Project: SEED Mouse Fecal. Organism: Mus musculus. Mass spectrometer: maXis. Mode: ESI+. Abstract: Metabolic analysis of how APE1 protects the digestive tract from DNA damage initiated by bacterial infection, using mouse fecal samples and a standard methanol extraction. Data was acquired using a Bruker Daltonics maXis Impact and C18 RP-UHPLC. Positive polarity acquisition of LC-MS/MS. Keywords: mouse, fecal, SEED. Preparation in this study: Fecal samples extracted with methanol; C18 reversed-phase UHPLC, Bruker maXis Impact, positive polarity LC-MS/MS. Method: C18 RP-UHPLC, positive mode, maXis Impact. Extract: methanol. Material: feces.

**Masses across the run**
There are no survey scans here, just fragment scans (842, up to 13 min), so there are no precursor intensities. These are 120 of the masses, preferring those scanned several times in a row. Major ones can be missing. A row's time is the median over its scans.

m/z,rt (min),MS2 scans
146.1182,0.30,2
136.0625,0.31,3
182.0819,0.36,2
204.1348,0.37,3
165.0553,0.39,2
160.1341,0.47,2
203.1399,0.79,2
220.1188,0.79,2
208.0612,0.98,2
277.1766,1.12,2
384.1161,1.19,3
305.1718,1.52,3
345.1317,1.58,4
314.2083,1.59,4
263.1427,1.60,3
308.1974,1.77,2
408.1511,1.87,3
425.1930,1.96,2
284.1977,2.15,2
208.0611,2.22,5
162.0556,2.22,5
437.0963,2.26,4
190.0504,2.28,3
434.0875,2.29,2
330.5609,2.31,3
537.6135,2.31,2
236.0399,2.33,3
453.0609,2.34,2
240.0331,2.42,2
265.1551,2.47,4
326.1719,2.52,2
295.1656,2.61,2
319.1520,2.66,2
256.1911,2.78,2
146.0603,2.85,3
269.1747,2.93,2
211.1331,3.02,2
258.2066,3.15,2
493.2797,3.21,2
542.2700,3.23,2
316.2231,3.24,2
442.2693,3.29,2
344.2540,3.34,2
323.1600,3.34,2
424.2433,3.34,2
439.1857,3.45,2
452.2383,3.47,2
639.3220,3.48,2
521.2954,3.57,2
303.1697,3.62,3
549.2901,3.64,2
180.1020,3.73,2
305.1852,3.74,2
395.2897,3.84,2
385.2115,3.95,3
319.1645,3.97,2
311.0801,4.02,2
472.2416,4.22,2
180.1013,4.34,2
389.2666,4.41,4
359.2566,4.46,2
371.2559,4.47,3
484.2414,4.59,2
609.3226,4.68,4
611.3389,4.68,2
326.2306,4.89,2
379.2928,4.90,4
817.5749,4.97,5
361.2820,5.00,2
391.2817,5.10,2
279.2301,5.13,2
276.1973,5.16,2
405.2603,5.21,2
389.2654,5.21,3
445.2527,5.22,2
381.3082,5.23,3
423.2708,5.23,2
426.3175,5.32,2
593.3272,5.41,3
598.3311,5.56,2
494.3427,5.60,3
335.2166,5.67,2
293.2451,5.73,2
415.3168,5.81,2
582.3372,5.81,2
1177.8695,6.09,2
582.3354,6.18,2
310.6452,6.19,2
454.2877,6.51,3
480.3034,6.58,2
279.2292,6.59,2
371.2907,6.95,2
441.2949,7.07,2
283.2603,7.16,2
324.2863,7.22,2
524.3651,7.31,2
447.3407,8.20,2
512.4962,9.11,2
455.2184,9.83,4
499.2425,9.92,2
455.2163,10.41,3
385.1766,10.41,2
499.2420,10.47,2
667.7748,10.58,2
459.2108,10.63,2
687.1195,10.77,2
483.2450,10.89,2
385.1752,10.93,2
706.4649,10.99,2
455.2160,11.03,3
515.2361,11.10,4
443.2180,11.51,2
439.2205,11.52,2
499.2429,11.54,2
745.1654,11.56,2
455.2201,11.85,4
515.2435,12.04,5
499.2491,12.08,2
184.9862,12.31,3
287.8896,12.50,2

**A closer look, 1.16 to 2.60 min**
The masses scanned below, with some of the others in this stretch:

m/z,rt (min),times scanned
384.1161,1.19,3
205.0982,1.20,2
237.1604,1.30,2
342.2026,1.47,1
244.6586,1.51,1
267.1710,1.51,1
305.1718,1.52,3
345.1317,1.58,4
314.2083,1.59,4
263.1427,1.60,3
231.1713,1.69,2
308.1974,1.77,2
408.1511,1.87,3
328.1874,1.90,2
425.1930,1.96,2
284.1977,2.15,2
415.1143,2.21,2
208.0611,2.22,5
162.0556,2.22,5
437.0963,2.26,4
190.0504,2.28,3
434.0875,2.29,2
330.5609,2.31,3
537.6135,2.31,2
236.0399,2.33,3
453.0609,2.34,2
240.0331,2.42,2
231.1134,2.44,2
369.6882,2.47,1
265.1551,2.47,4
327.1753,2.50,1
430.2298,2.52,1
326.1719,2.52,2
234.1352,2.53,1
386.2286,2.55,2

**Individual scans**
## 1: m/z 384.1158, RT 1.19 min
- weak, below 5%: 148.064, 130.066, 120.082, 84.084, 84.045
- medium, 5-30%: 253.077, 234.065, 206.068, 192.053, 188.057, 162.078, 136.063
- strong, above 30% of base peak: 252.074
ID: S-N6-succinyladenosine, C14H17N5O8, [M+H]+, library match (level 2). SMILES O=C(O)CC(Nc1ncnc2c1ncn2C1OC(CO)C(O)C1O)C(=O)O.
Peak formulas, by exact mass: 252.074 C9H10N5O4+ (*n1cnc2c(NC(CC(=O)O)C(=O)O)ncnc21)

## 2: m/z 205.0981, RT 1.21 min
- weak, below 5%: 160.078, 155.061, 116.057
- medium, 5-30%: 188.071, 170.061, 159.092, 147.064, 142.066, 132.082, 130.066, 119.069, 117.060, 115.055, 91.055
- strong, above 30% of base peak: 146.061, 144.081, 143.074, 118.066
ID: Level 2: Tryptophan | C11H12N2O2 | [M+H]+ | NC(Cc1c[nH]c2ccccc12)C(=O)O.
Peak formulas, by exact mass: 91.055 C7H7+ (C4H6N2O2 lost); 115.055 C9H7+ (C2H6N2O2 lost); 118.066 C8H8N+ (*c1c[nH]c2ccccc12); 130.066 C9H8N+ indolylmethyl (quinolinium); 132.082 C9H10N+ (*Cc1c[nH]c2ccccc12); 142.066 C10H8N+ (CH5NO2 lost); 144.081 C10H10N+ (CH3NO2 lost); 146.061 C9H8NO+ (C2H5NO lost); 159.092 C10H11N2+ tryptophan immonium; 170.061 C11H8NO+ (H2O + NH3 lost); 188.071 C11H10NO2+ (NH3 lost)

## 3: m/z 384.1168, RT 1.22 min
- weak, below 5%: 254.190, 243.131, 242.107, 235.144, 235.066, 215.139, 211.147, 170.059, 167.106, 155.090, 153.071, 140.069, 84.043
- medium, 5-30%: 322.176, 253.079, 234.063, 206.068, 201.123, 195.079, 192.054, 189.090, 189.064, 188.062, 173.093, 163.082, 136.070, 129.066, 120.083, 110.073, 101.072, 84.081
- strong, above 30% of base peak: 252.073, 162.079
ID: Formula C14H17N5O8, ion [M+H]+. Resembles S-N6-succinyladenosine (O=C(O)CC(Nc1ncnc2c1ncn2C1OC(CO)C(O)C1O)C(=O)O) but not peak for peak; possibly an isomer.
Peak formulas, by exact mass: 234.063 C9H8N5O3+ (C5H10O5 lost); 252.073 C9H10N5O4+ (C5H8O4 lost)

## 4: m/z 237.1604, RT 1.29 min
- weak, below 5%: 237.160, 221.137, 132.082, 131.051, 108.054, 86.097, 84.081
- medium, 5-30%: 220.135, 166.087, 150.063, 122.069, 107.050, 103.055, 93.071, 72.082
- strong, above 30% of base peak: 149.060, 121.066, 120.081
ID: C13H21N2O2+; most likely C13H20N2O2 as [M+H]+. No structure assigned. Confidence 0.95.
Peak formulas, by exact mass: 72.082 C4H10N+ (C9H11NO2 lost); 93.071 C7H9+ (C6H12N2O2 lost); 103.055 C8H7+ (C5H14N2O2 lost); 107.050 C7H7O+ (C6H14N2O lost); 120.081 C8H10N+ (C5H11NO2 lost); 121.066 C8H9O+ (C5H12N2O lost); 149.060 C9H9O2+ (C4H12N2 lost); 166.087 C9H12NO2+ (C4H9N lost); 220.135 C13H18NO2+ (NH3 lost); 237.160 C13H21N2O2+ precursor
Structure candidates for C13H20N2O2 [M+H]+, most likely first: NCCCCNC(=O)CCc1cccc(O)c1 (in silico), p=0.17; N-(4-aminobutyl)-3-(2-hydroxyphenyl)propanamide, NCCCCNC(=O)CCc1ccccc1O, p=0.05; not listed, p=0.78

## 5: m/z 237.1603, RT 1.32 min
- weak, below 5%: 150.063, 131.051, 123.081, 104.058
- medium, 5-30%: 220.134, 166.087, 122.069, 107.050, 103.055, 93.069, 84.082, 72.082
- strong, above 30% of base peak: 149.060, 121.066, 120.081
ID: C13H21N2O2+; most likely C13H20N2O2 as [M+H]+. No structure assigned. Confidence 0.95.
Peak formulas, by exact mass: 72.082 C4H10N+ (C9H11NO2 lost); 84.082 C5H10N+ (C8H11NO2 lost); 93.069 C7H9+ (C6H12N2O2 lost); 103.055 C8H7+ (C5H14N2O2 lost); 107.050 C7H7O+ (C6H14N2O lost); 120.081 C8H10N+ (C5H11NO2 lost); 121.066 C8H9O+ (C5H12N2O lost); 149.060 C9H9O2+ (C4H12N2 lost); 166.087 C9H12NO2+ (C4H9N lost); 220.134 C13H18NO2+ (NH3 lost)
Structure candidates for C13H20N2O2 [M+H]+, most likely first: NCCCCNC(=O)CCc1cccc(O)c1 (in silico), p=0.17; N-(4-aminobutyl)-3-(2-hydroxyphenyl)propanamide, NCCCCNC(=O)CCc1ccccc1O, p=0.05; not listed, p=0.78

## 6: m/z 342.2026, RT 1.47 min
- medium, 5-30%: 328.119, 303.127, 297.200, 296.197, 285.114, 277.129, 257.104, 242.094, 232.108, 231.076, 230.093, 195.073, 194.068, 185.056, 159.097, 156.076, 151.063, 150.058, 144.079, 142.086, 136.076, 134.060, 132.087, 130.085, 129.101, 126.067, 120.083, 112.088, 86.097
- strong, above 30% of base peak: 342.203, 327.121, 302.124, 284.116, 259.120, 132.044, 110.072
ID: Mass differences fit CH2O2 to 296.197. Small ions: 86.097 C5H12N+.

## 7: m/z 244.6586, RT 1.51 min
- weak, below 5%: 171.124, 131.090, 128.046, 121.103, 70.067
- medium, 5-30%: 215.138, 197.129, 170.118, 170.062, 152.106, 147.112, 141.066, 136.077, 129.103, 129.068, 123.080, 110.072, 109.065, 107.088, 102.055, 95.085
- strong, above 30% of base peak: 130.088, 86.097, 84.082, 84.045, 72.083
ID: Not annotated.

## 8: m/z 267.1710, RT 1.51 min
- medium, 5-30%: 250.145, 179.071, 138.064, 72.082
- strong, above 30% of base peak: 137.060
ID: Mass differences fit NH3 to 250.145. Small ions: 72.082 C4H10N+. Ranked ion formulas (unconfirmed): C14H23N2O3+, score 0.44.

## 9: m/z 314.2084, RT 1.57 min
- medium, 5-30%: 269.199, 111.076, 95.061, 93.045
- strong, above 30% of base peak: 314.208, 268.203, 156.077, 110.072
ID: Composition C15H28N3O4+; not identified further. Confidence 0.99.
Peak formulas, by exact mass: 93.045 C5H5N2+; 95.061 C5H7N2+; 268.203 C14H26N3O2+ (CH2O2 lost); 314.208 C15H28N3O4+ precursor

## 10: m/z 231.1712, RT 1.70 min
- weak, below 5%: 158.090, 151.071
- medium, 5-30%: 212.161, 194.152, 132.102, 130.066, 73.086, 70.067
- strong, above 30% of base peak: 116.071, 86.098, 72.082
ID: C11H23N2O3+; most likely C11H22N2O3 as [M+H]+. No structure assigned. Confidence 0.98.
Peak formulas, by exact mass: 70.067 C4H8N+ (C7H15NO3 lost); 72.082 C4H10N+ (C7H13NO3 lost); 116.071 C5H10NO2+ (C6H13NO lost); 132.102 C6H14NO2+ (C5H9NO lost)

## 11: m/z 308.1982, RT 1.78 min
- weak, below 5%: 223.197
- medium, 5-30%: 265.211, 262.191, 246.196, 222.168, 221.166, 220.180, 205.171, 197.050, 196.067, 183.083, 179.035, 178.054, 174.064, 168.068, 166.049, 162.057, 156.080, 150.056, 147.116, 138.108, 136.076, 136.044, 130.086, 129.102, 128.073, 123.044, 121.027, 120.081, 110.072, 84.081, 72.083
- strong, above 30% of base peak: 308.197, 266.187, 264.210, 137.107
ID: C16H26N3O3+; most likely C16H25N3O3 as [M+H]+. No structure assigned. A better scan would help confirm this. Confidence 0.72.
Peak formulas, by exact mass: 84.081 C5H10N+; 120.081 C8H10N+ (C8H16N2O3 lost); 121.027 C7H5O2+ (C9H21N3O lost); 123.044 C7H7O2+ (C9H19N3O lost); 129.102 C6H13N2O+ (C10H13NO2 lost); 130.086 C6H12NO2+ (C10H14N2O lost); 136.076 C8H10NO+ (C8H16N2O2 lost); 137.107 C8H13N2+ (C8H13NO3 lost); 147.116 C11H15+ (C5H11N3O3 lost); 150.056 C8H8NO2+ (C8H18N2O lost); 156.080 C11H10N+; 166.049 C8H8NO3+ (C8H18N2 lost); 205.171 C13H21N2+ (C3H5NO3 lost); 220.180 C13H22N3+ (C3H4O3 lost); 221.166 C13H21N2O+ (C3H5NO2 lost); 246.196 C15H24N3+ (CH2O3 lost); 262.191 C15H24N3O+ (CH2O2 lost); 266.187 C14H24N3O2+ (C2H2O lost); 308.197 C16H26N3O3+ precursor

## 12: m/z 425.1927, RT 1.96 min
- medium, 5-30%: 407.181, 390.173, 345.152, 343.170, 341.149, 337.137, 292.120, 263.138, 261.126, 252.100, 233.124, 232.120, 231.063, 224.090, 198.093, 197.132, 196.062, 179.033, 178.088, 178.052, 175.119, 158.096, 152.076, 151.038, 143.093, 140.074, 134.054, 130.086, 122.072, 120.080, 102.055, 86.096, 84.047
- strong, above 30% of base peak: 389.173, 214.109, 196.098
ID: C20H29N2O8+; most likely C20H28N2O8 as [M+H]+. No structure assigned. Confidence 0.90.
Peak formulas, by exact mass: 86.096 C5H12N+; 102.055 C4H8NO2+; 120.080 C8H10N+; 130.086 C6H12NO2+; 151.038 C8H7O3+; 158.096 C11H12N+; 179.033 C9H7O4+; 196.062 C9H10NO4+; 196.098 C10H14NO3+; 197.132 C15H17+; 224.090 C11H14NO4+; 231.063 C13H11O4+ (C7H18N2O4 lost); 261.126 C19H17O+; 263.138 C14H19N2O3+ (C6H10O5 lost); 337.137 C16H21N2O6+ (C4H8O2 lost); 341.149 C19H21N2O4+; 343.170 C17H27O7+ (C3H2N2O lost); 345.152 C16H25O8+ (C4H4N2 lost); 389.173 C20H25N2O6+ (2 H2O lost); 407.181 C20H27N2O7+ (H2O lost)
Structure candidates for C20H28N2O8 [M+H]+, most likely first: O=C(O)C(Cc1ccccc1)NC(=O)C1CCCN1CC(=O)C(O)C(O)C(O)CO (in silico), p=0.18; O=C(O)C(Cc1ccccc1)NC(=O)C1CCCN1CC1(O)OC(CO)C(O)C1O (in silico), p=0.06; not listed, p=0.76

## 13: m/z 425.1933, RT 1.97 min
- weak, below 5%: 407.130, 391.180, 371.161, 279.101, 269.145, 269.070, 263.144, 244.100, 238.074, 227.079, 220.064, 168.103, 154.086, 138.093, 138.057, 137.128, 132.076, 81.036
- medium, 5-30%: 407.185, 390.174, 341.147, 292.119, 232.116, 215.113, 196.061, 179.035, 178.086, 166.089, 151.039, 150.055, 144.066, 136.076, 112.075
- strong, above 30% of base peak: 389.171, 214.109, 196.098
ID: C20H29N2O8+; most likely C20H28N2O8 as [M+H]+. No structure assigned. A better scan would help confirm this. Confidence 0.91.
Peak formulas, by exact mass: 112.075 C6H10NO+; 136.076 C8H10NO+; 144.066 C6H10NO3+; 150.055 C8H8NO2+; 151.039 C8H7O3+; 168.103 C9H14NO2+; 178.086 C10H12NO2+; 179.035 C9H7O4+; 196.061 C9H10NO4+; 196.098 C10H14NO3+; 232.116 C10H18NO5+ (C10H11NO3 lost); 244.100 C7H18NO8+ (C13H11N lost); 263.144 C19H19O+; 292.119 C15H18NO5+ (C5H11NO3 lost); 341.147 C19H21N2O4+; 371.161 C20H23N2O5+ (3 H2O lost); 389.171 C20H25N2O6+ (2 H2O lost); 407.185 C20H27N2O7+ (H2O lost)
Structure candidates for C20H28N2O8 [M+H]+, most likely first: O=C(O)C(Cc1ccccc1)NC(=O)C1CCCN1CC(=O)C(O)C(O)C(O)CO (in silico), p=0.16; O=C(O)C(Cc1ccccc1)NC(=O)C1CCCN1CC1(O)OC(CO)C(O)C1O (in silico), p=0.06; not listed, p=0.78

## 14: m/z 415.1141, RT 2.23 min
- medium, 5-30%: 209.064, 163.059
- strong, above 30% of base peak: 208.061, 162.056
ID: Best ion formula, uncertain: C20H19N2O8+. This ion alone may not settle the call. Confidence 0.65.
Peak formulas, by exact mass: 162.056 C9H8NO2+; 208.061 C10H10NO4+

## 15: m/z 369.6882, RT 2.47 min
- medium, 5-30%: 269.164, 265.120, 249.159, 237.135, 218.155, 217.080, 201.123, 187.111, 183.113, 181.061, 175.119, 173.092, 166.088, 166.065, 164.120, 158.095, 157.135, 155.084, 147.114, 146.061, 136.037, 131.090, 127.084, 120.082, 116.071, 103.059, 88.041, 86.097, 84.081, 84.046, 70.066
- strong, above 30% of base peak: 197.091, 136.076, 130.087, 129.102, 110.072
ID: Small ions: 116.071 C5H10NO2+, 88.041 C3H6NO2+, 86.097 C5H12N+, 84.081 C5H10N+, 84.046 C4H6NO+, 70.066 C4H8N+.

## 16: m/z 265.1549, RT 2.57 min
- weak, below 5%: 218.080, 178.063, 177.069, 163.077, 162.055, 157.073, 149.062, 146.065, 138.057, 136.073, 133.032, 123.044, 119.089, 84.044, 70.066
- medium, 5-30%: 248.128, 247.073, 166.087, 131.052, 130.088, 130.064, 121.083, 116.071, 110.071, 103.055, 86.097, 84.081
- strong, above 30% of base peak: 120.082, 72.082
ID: C14H21N2O3+; most likely C14H20N2O3 as [M+H]+. No structure assigned. Confidence 0.94.
Peak formulas, by exact mass: 72.082 C4H10N+ (C10H11NO3 lost); 84.081 C5H10N+ (C9H11NO3 lost); 86.097 C5H12N+ (C9H9NO3 lost); 103.055 C8H7+ (C6H14N2O3 lost); 116.071 C5H10NO2+ (C9H11NO lost); 120.082 C8H10N+ (C6H11NO3 lost); 130.064 C9H8N+ (C5H13NO3 lost); 162.055 C9H8NO2+ (C5H13NO lost); 166.087 C9H12NO2+ (C5H9NO lost); 248.128 C14H18NO3+ (NH3 lost)
Structure candidates for C14H20N2O3 [M+H]+, most likely first: Valylphenylalanine, CC(C)C(N)C(=O)NC(Cc1ccccc1)C(=O)O, p=0.10; not listed, p=0.90

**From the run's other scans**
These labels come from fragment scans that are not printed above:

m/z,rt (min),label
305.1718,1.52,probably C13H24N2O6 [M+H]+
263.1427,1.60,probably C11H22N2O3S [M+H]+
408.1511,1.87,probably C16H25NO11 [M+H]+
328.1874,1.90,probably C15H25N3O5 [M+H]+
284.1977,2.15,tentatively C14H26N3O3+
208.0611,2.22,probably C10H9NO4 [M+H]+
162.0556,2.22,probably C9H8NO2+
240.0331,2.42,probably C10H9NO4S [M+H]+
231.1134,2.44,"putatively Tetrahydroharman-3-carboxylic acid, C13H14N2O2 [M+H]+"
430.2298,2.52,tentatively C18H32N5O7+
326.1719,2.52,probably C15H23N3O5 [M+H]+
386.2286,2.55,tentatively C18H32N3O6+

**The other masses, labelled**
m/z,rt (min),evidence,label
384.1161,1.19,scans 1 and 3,"putatively S-N6-succinyladenosine, C14H17N5O8 [M+H]+"
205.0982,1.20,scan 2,"putatively Tryptophan, C11H12N2O2 [M+H]+"
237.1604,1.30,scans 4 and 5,probably C13H20N2O2 [M+H]+
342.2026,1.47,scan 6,unlabelled
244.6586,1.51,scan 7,unlabelled
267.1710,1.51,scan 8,unlabelled
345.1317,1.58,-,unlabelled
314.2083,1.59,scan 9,C15H28N3O4+
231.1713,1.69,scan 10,probably C11H22N2O3 [M+H]+
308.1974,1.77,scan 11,probably C16H25N3O3 [M+H]+
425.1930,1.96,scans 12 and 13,probably C20H28N2O8 [M+H]+
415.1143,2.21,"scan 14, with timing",probably [2M+H]+ of the molecule that gives 208.0611 (C10H9NO4)
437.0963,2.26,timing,probably [2M+Na]+ of the molecule that gives 208.0611 (C10H9NO4)
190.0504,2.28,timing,probably [M+H-H2O]+ of the molecule that gives 208.0611 (C10H9NO4)
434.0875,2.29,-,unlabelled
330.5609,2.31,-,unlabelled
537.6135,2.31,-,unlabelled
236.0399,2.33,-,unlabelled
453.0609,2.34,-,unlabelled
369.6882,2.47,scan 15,unlabelled
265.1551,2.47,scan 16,probably C14H20N2O3 [M+H]+
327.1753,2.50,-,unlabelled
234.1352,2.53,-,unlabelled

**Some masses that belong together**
- At 2.22 min, 4 masses probably come from one molecule, C10H9NO4: 208.0611 [M+H]+, 190.0504 [M+H-H2O]+, 415.1143 [2M+H]+ and 437.0963 [2M+Na]+.